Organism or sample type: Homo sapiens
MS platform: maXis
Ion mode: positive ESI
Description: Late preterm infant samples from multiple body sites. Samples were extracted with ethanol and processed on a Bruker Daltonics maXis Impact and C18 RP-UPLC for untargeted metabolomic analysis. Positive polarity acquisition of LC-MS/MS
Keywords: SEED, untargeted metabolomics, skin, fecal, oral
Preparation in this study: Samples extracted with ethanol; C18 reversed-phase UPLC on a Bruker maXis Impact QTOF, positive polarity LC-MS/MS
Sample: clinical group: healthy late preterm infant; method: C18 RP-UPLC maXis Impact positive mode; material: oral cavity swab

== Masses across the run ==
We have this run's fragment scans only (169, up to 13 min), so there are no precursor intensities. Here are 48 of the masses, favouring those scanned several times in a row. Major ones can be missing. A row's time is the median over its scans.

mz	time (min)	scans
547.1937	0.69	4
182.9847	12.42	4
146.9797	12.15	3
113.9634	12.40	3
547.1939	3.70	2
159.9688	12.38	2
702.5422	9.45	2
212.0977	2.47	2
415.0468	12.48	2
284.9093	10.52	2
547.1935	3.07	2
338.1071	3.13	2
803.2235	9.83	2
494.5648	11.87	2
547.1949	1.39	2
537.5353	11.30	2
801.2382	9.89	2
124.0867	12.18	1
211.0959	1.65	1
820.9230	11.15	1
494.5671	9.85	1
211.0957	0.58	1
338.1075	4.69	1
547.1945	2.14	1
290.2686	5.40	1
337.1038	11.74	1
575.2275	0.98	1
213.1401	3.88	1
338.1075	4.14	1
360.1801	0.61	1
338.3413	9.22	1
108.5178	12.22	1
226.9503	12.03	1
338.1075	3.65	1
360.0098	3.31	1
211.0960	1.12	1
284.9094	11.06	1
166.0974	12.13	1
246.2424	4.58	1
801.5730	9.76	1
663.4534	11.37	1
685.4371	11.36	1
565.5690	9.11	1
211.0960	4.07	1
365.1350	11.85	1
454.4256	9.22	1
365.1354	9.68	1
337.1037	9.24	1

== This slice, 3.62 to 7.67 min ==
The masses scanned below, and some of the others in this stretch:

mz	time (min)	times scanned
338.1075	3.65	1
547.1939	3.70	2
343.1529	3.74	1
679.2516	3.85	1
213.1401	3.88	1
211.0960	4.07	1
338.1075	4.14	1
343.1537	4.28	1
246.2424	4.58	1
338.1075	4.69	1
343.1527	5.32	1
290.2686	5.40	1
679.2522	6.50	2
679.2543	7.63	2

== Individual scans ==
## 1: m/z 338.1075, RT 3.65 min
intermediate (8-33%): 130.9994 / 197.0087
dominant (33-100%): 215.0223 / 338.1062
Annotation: Best ion formula, uncertain: C18H18NaO5+. The selected precursor is its M+1 isotope peak.

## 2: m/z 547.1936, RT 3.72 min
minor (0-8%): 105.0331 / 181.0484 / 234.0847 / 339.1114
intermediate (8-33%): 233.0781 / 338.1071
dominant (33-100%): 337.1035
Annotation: Tentative formulas, best first: C26H31N2O11+, score 0.11. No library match.

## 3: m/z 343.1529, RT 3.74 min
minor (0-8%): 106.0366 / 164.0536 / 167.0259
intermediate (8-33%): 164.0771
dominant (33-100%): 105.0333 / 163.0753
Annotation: Fragment formulas: 163.0753 C10H11O2+, 105.0333 C7H5O+. [M+H]+ of C20H22O5; best candidate, uncertain: Di(propylene glycol) dibenzoate, CC(COCC(C)OC(=O)c1ccccc1)OC(=O)c1ccccc1. (p = 0.61). Class: Benzene and substituted derivatives.
Possible structures for C20H22O5 [M+H]+ (probability): Di(propylene glycol) dibenzoate, CC(COCC(C)OC(=O)c1ccccc1)OC(=O)c1ccccc1: 0.61; 2-(2-benzoyloxypropoxy)propyl benzoate, CC(COC(=O)c1ccccc1)OCC(C)OC(=O)c1ccccc1: 0.11; 3-(3-benzoyloxypropoxy)propyl benzoate, O=C(OCCCOCCCOC(=O)c1ccccc1)c1ccccc1: 0.10; 2-(1-benzoyloxypropan-2-yloxy)propyl benzoate, CC(COC(=O)c1ccccc1)OC(C)COC(=O)c1ccccc1: 0.09; none of these: 0.09

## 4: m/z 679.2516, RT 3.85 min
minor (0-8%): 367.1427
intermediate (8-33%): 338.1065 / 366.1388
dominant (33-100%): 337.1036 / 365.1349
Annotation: Tentative formulas, best first: C40H39O10+, score 0.15. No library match.

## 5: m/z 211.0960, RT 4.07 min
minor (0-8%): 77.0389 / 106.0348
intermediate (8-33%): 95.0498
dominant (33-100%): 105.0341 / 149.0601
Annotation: Fragment formulas: 149.0601 C9H9O2+, 105.0341 C7H5O+, 95.0498 C6H7O+, 77.0389 C6H5+. Tentatively 2-(2-Hydroxyethoxy)ethyl benzoate, O=C(OCCOCCO)c1ccccc1 or a related isomer (C11H14O4, [M+H]+). (p = 0.52). Class: Benzene and substituted derivatives.
Possible structures for C11H14O4 [M+H]+ (probability): 2-(2-Hydroxyethoxy)ethyl benzoate, O=C(OCCOCCO)c1ccccc1: 0.44; none of these: 0.56

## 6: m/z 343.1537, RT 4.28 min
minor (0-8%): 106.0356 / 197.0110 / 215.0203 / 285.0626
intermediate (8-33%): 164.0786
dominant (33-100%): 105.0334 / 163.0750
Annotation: [M+H]+ of C20H22O5; best candidate, uncertain: Di(propylene glycol) dibenzoate, CC(COCC(C)OC(=O)c1ccccc1)OC(=O)c1ccccc1. (p = 0.60). Class: Benzene and substituted derivatives.
Possible structures for C20H22O5 [M+H]+ (probability): Di(propylene glycol) dibenzoate, CC(COCC(C)OC(=O)c1ccccc1)OC(=O)c1ccccc1: 0.60; 2-(2-benzoyloxypropoxy)propyl benzoate, CC(COC(=O)c1ccccc1)OCC(C)OC(=O)c1ccccc1: 0.11; 3-(3-benzoyloxypropoxy)propyl benzoate, O=C(OCCCOCCCOC(=O)c1ccccc1)c1ccccc1: 0.10; 2-(1-benzoyloxypropan-2-yloxy)propyl benzoate, CC(COC(=O)c1ccccc1)OC(C)COC(=O)c1ccccc1: 0.09; none of these: 0.10

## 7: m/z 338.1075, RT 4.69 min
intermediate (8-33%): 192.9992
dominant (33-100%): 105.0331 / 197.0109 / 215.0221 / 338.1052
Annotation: Best ion formula, uncertain: C18H18NaO5+. The selected precursor is its M+1 isotope peak.

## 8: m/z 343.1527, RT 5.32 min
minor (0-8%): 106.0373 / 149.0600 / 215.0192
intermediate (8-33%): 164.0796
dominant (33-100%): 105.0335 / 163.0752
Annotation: Peaks explained: 163.0752 C10H11O2+, 105.0335 C7H5O+. [M+H]+ of C20H22O5; best candidate, uncertain: Di(propylene glycol) dibenzoate, CC(COCC(C)OC(=O)c1ccccc1)OC(=O)c1ccccc1. (p = 0.60). Class: Benzene and substituted derivatives.
Possible structures for C20H22O5 [M+H]+ (probability): Di(propylene glycol) dibenzoate, CC(COCC(C)OC(=O)c1ccccc1)OC(=O)c1ccccc1: 0.60; 2-(2-benzoyloxypropoxy)propyl benzoate, CC(COC(=O)c1ccccc1)OCC(C)OC(=O)c1ccccc1: 0.11; 3-(3-benzoyloxypropoxy)propyl benzoate, O=C(OCCCOCCCOC(=O)c1ccccc1)c1ccccc1: 0.10; 2-(1-benzoyloxypropan-2-yloxy)propyl benzoate, CC(COC(=O)c1ccccc1)OC(C)COC(=O)c1ccccc1: 0.09; none of these: 0.10

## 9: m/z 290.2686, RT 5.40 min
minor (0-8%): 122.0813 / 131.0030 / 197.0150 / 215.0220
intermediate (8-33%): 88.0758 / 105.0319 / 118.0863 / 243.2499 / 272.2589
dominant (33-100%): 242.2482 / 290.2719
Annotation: Neutral losses: H2O to 272.2589. Assigned product ions: 272.2589 C16H34NO2+, 242.2482 C15H32NO+, 88.0758 C4H10NO+. Ion C16H36NO3+, likely [M+H]+ of C16H35NO3; structure open. (p = 0.81). Class: Organonitrogen compounds.
Possible structures for C16H35NO3 [M+H]+ (probability): N,N-bis(2-hydroxyethyl)dodecan-1-amine oxide, CCCCCCCCCCCC[N+]([O-])(CCO)CCO: 0.46; none of these: 0.54

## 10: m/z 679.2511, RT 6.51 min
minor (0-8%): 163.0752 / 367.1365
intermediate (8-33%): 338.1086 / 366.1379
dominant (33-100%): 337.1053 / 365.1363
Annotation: Ion C38H40NaO10+, likely [2M+Na]+ of C19H20O5; structure open. This ion alone may not settle the call. (p = 0.74)

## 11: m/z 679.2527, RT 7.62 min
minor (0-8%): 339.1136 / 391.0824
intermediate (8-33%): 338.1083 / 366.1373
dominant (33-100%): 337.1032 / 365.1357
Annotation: Tentative formulas, best first: C40H39O10+, score 0.14. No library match.

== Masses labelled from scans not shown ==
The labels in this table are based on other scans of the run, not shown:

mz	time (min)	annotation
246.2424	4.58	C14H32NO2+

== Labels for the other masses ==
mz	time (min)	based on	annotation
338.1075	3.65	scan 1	perhaps an isotope peak of C18H18NaO5+
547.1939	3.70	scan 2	unassigned
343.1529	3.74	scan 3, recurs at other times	tentatively Di(propylene glycol) dibenzoate, C20H22O5 [M+H]+, usually a lab contaminant (perhaps background, or a peak's tail)
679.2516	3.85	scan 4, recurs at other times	unassigned (perhaps background, or a peak's tail)
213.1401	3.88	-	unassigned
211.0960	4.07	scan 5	tentatively 2-(2-Hydroxyethoxy)ethyl benzoate or an isomer, C11H14O4 [M+H]+, usually a lab contaminant
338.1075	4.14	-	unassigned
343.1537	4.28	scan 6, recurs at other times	tentatively Di(propylene glycol) dibenzoate, C20H22O5 [M+H]+, usually a lab contaminant (perhaps background, or a peak's tail)
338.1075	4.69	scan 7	perhaps an isotope peak of C18H18NaO5+
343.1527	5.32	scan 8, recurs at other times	tentatively Di(propylene glycol) dibenzoate, C20H22O5 [M+H]+, usually a lab contaminant (perhaps background, or a peak's tail)
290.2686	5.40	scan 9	probably C16H35NO3 [M+H]+
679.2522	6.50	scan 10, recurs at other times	probably C19H20O5 [2M+Na]+ (perhaps background, or a peak's tail)
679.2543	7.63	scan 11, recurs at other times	unassigned (perhaps background, or a peak's tail)